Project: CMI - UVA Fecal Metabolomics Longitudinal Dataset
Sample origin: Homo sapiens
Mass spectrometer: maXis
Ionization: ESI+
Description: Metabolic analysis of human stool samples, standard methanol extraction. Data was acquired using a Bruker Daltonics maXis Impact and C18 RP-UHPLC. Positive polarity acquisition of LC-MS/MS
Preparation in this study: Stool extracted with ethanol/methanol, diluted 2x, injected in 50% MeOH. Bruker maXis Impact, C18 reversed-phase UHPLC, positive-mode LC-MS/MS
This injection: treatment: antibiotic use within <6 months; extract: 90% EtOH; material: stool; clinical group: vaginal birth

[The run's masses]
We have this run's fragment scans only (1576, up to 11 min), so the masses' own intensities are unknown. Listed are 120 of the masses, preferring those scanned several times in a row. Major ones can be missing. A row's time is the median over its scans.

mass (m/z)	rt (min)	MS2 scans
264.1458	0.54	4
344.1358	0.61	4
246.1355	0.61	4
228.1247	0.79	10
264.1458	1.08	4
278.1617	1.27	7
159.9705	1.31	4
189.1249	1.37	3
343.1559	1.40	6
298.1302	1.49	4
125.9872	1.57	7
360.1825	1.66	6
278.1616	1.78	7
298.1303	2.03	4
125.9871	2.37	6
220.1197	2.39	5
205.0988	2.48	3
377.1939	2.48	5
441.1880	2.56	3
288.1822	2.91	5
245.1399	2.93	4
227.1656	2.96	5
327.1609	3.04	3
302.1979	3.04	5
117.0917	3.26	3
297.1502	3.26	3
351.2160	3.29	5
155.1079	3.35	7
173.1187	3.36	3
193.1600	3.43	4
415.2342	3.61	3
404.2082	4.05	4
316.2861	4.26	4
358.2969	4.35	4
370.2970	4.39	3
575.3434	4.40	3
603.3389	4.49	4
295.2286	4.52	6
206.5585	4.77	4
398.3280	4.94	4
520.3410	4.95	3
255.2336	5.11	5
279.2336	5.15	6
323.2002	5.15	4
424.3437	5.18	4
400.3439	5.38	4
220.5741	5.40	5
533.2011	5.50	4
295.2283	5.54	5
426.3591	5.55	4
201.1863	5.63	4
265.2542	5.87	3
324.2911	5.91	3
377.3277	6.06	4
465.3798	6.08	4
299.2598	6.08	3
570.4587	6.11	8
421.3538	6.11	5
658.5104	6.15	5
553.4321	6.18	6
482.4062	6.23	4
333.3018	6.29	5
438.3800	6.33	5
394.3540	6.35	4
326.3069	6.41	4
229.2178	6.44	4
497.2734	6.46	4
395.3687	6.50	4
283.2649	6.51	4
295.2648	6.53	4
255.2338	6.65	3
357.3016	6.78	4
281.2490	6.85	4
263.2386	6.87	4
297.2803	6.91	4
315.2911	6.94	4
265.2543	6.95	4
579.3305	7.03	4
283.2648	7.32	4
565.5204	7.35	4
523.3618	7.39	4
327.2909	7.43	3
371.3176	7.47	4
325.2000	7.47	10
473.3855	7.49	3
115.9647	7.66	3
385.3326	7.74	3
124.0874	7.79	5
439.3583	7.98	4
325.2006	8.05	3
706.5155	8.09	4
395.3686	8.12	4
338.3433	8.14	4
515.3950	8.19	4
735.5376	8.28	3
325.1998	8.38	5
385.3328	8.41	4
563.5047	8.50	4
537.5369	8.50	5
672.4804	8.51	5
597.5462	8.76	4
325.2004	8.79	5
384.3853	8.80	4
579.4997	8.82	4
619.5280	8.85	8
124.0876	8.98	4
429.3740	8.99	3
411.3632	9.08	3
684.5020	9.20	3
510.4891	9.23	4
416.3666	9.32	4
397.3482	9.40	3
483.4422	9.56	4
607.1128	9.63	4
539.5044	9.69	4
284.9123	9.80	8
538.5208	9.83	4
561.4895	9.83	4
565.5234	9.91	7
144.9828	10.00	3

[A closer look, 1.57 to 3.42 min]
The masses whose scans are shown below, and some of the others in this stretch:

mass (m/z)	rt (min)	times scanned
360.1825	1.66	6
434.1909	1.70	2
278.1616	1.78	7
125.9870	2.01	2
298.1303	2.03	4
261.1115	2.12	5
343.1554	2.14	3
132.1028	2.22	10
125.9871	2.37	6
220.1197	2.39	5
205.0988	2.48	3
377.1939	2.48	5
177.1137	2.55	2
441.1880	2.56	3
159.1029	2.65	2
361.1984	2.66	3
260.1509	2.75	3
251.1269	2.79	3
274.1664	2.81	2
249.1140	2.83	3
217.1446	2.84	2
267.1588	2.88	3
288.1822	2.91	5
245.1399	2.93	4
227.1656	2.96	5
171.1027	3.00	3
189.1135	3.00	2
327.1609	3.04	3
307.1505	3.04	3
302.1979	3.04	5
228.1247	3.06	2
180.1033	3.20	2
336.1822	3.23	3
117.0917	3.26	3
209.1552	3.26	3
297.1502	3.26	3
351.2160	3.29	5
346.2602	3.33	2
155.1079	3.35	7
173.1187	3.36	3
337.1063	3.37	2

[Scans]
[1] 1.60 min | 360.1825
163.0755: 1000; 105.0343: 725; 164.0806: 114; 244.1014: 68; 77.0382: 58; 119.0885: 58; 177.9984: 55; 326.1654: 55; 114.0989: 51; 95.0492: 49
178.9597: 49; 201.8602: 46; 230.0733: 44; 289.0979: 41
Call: Ion formula C20H26NO5+; adduct and structure open. This scan alone may not settle the call. (p = 0.96).
Fragment ions:
m/z 77.0382 C6H5+
m/z 95.0492 C6H7O+
m/z 105.0343 C7H5O+
m/z 163.0755 C10H11O2+

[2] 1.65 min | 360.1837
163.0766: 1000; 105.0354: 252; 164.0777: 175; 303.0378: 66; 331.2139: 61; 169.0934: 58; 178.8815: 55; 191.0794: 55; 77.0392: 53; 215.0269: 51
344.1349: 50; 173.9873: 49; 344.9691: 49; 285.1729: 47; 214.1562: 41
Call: Ion formula C20H26NO5+; adduct and structure open. This scan alone may not settle the call. (p = 0.94).
Fragment ions:
m/z 77.0392 C6H5+
m/z 163.0766 C10H11O2+

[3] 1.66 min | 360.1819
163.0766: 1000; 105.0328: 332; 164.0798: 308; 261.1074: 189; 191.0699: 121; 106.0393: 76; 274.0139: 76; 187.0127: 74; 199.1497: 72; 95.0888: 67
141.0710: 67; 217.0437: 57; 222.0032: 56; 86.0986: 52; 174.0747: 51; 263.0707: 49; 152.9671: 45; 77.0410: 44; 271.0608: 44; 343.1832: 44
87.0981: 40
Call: Ion formula C20H26NO5+; adduct and structure open. This scan alone may not settle the call. (p = 0.96).
Fragment ions:
m/z 141.0710 C11H9+
m/z 163.0766 C10H11O2+
m/z 199.1497 C15H19+

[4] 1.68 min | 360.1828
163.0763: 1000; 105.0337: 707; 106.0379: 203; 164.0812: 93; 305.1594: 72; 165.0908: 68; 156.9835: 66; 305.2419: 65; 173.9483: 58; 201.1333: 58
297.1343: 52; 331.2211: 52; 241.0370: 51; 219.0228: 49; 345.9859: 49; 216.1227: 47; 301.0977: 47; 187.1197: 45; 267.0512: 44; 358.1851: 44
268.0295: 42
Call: Ion formula C20H26NO5+; adduct and structure open. This scan alone may not settle the call. (p = 0.97).
Fragment ions:
m/z 105.0337 C7H5O+
m/z 163.0763 C10H11O2+

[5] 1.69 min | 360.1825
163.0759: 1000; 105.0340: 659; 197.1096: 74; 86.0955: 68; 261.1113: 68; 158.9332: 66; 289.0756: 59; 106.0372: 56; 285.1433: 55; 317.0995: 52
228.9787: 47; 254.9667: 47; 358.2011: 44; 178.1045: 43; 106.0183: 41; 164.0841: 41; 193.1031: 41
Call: Ion formula C20H26NO5+; adduct and structure open. This scan alone may not settle the call. (p = 0.97).
Fragment ions:
m/z 105.0340 C7H5O+
m/z 163.0759 C10H11O2+
m/z 193.1031 C15H13+

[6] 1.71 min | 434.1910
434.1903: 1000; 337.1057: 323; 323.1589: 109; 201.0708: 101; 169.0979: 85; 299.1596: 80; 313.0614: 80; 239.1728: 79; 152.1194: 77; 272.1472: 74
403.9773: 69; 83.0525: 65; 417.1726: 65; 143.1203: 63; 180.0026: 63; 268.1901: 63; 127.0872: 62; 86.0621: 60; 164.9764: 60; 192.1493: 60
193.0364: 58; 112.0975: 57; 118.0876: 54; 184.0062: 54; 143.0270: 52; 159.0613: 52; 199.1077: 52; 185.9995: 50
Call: Low-mass fragments fit 127.0872 C6H11N2O+, 118.0876 C5H12NO2+. No formula scored well. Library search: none.

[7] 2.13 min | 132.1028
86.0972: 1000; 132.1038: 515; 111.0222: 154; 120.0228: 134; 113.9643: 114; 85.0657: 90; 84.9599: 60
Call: [M+H]+ of C6H13NO2; a weak lead is Leucine, CC(C)CC(N)C(=O)O or something close to it. (p = 0.59). Likely class: Carboxylic acids and derivatives.
Fragment ions:
m/z 85.0657 C5H9O+ loss of CH5NO
m/z 86.0972 C5H12N+ loss of CH2O2
m/z 132.1038 precursor

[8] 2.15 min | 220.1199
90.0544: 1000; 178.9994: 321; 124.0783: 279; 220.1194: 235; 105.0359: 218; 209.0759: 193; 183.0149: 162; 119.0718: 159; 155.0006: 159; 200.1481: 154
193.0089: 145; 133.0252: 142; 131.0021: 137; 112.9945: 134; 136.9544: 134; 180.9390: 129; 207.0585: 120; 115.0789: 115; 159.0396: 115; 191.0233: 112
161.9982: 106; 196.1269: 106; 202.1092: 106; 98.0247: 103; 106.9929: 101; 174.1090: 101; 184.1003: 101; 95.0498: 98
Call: Ion formula C9H18NO5+; adduct and structure open. This scan alone may not settle the call. Much of the strong signal is not assigned to this ion.

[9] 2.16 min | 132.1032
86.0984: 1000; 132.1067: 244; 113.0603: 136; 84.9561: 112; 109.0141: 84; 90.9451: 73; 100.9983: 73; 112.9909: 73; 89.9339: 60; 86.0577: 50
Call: Ion formula C6H14NO2+; adduct and structure open. This scan alone may not settle the call.

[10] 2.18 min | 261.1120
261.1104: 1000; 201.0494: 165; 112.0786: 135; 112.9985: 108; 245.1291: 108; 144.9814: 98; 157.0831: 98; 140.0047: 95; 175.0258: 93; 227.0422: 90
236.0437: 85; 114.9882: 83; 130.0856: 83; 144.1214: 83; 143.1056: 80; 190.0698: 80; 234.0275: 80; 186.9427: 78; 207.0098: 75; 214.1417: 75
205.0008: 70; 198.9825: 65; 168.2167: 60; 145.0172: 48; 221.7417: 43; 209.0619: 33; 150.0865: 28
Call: Ion formula probably C13H18NaO4+. Another ion of the same compound would help confirm this.

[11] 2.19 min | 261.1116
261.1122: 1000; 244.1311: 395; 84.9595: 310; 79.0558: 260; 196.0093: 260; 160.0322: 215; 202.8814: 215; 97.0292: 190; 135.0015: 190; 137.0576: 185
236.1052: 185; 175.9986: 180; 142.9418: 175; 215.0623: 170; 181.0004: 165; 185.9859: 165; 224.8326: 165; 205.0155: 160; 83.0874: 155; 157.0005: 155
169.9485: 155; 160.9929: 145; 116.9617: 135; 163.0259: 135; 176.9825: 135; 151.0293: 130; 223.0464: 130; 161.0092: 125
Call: Ion formula probably C13H18NaO4+. Another ion of the same compound would help confirm this. Much of the strong signal is not assigned to this ion.

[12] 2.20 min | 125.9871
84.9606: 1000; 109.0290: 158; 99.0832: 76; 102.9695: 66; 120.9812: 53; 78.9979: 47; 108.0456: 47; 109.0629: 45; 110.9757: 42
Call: Reads as calcium adduct ion (CaC3H4NO2+). (p = 0.65)

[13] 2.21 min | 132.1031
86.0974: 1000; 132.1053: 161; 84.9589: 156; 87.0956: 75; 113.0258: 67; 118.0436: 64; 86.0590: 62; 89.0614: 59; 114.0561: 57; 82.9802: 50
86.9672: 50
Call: Ion C6H14NO2+, likely [M+H]+ of C6H13NO2; structure open. (p = 0.88). Likely class: Carboxylic acids and derivatives. This scan alone may not settle the call.
Fragment ions:
m/z 86.0974 C5H12N+ loss of CH2O2
Possible structures for C6H13NO2 [M+H]+ (probability):
Isoleucine, CCC(C)C(N)C(=O)O (27%)
Leucine, CC(C)CC(N)C(=O)O (4%)
something else (69%)

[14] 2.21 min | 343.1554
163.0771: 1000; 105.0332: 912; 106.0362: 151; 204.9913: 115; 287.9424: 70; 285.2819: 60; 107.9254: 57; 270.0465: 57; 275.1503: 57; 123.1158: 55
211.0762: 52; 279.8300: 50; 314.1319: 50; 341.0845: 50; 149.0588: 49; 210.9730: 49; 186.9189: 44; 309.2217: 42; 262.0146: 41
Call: Likely Di(propylene glycol) dibenzoate, CC(COCC(C)OC(=O)c1ccccc1)OC(=O)c1ccccc1 or a close isomer (C20H22O5, [M+H]+). (p = 0.86).
Fragment ions:
m/z 105.0332 C7H5O+
m/z 163.0771 C10H11O2+
m/z 211.0762 C14H11O2+
Possible structures for C20H22O5 [M+H]+ (probability):
Di(propylene glycol) dibenzoate, CC(COCC(C)OC(=O)c1ccccc1)OC(=O)c1ccccc1 (29%)
2-(2-benzoyloxypropoxy)propyl benzoate, CC(COC(=O)c1ccccc1)OCC(C)OC(=O)c1ccccc1 (15%)
3-(3-benzoyloxypropoxy)propyl benzoate, O=C(OCCCOCCCOC(=O)c1ccccc1)c1ccccc1 (11%)
2-(1-benzoyloxypropan-2-yloxy)propyl benzoate, CC(COC(=O)c1ccccc1)OC(C)COC(=O)c1ccccc1 (6%)
something else (39%)

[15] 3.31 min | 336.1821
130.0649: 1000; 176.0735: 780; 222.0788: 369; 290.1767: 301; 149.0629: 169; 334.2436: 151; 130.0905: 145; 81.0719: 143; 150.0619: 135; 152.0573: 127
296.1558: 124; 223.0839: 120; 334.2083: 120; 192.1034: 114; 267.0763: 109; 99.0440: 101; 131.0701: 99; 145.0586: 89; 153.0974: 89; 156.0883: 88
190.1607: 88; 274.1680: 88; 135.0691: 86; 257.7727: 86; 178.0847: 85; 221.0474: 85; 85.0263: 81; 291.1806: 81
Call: Ion formula probably C18H26NO5+.

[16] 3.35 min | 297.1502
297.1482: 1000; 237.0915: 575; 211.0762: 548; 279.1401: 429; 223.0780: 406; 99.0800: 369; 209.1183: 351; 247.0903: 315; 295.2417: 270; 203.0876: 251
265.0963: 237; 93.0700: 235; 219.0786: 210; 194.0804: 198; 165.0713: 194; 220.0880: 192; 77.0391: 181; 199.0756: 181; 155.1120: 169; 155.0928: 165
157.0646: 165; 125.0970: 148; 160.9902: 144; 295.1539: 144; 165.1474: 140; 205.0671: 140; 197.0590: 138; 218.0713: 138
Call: Mass differences fit H2O to 279.1401. Low-mass fragments fit 165.0713 C13H9+, 125.0970 C8H13O+, 93.0700 C7H9+, 77.0391 C6H5+. No formula scored well. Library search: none.

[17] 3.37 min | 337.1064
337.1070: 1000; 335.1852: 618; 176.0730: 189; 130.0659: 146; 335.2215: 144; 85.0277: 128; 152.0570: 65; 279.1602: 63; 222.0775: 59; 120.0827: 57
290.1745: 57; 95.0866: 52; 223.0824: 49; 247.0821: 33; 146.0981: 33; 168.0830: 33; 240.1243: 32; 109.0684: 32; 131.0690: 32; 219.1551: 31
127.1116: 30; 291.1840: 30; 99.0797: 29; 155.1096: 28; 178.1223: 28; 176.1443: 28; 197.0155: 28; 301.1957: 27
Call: Ion formula C18H18NaO5+; adduct and structure open. Another ion of the same compound would help confirm this.

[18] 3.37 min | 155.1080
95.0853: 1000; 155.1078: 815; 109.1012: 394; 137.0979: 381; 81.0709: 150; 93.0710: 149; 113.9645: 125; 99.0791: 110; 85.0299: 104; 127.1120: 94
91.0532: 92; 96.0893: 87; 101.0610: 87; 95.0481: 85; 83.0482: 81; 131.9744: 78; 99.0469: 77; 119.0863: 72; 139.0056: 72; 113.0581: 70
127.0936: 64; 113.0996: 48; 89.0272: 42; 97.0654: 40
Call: Ion C9H15O2+, likely [M+H]+ of C9H14O2; structure open. This scan alone may not settle the call. (p = 0.92).
Fragment ions:
m/z 81.0709 C6H9+ loss of C3H6O2
m/z 93.0710 C7H9+ loss of C2H6O2
m/z 95.0853 C7H11+ loss of C2H4O2
m/z 97.0654 C6H9O+ loss of C3H6O
m/z 101.0610 C5H9O2+ loss of C4H6
m/z 109.1012 C8H13+ loss of CH2O2
m/z 119.0863 C9H11+ loss of 2 H2O
m/z 127.1120 C8H15O+ loss of CO
m/z 155.1078 precursor
Possible structures for C9H14O2 [M+H]+ (probability):
Octahydrocoumarin, trans-(-)-, O=C1CCC2CCCCC2O1 (30%)
5-pent-1-enyloxolan-2-one, CCCC=CC1CCC(=O)O1 (16%)
5-(3-methylbut-1-enyl)oxolan-2-one, CC(C)C=CC1CCC(=O)O1 (4%)
5-(2,2-dimethylcyclopropyl)oxolan-2-one, CC1(C)CC1C1CCC(=O)O1 (3%)
something else (47%)

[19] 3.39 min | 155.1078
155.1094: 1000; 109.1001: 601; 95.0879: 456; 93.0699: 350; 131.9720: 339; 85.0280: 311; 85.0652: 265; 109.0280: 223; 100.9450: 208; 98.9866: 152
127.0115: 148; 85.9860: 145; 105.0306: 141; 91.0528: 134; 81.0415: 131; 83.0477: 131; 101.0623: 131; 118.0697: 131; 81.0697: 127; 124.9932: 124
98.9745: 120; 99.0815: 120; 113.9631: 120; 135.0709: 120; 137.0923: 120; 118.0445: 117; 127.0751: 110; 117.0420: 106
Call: Low-mass fragments fit 99.0815 C6H11O+, 93.0699 C7H9+, 85.0652 C5H9O+, 81.0697 C6H9+. No formula scored well. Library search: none.

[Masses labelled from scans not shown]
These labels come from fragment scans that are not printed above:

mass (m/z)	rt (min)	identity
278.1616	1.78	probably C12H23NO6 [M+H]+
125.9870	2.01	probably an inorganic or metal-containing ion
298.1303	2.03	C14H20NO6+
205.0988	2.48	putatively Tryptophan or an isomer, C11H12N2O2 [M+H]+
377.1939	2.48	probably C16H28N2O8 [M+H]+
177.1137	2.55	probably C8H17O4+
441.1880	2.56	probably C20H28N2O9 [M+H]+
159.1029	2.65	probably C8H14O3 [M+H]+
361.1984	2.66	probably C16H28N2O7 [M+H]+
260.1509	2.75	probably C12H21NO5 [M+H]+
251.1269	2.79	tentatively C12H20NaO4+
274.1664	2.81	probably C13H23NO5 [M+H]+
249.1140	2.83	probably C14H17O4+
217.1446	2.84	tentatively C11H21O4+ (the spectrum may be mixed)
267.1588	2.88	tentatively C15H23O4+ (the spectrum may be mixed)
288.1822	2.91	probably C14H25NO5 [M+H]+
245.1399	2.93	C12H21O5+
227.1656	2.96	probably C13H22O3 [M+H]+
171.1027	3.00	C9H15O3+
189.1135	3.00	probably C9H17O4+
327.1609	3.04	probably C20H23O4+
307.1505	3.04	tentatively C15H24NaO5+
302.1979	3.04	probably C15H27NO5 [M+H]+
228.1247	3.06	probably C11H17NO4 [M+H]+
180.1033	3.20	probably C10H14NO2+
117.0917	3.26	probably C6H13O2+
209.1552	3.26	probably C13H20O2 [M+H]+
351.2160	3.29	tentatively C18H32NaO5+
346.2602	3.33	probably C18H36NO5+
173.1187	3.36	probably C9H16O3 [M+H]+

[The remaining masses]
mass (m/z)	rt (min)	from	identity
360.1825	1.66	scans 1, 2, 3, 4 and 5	probably C20H26NO5+
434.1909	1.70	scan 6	not assigned
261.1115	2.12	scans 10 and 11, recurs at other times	tentatively C13H18NaO4+ (perhaps background, or a peak's tail)
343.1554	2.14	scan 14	likely Di(propylene glycol) dibenzoate or an isomer, C20H22O5 [M+H]+, usually a lab contaminant
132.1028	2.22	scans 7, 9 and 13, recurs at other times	tentatively Leucine or an isomer, C6H13NO2 [M+H]+ (perhaps background, or a peak's tail)
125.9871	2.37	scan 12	probably a calcium adduct ion
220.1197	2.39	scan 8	probably C9H18NO5+ (the spectrum may be mixed)
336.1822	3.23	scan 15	tentatively C18H26NO5+
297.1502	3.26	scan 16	not assigned
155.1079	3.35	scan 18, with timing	probably [M+H-H2O]+ of the molecule that gives 173.1187 (C9H16O3)
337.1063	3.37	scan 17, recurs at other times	probably C18H18NaO5+ (perhaps background, or a peak's tail)

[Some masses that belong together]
- At 3.36 min, 2 masses probably come from one molecule, C9H16O3: 173.1187 [M+H]+ and 155.1079 [M+H-H2O]+.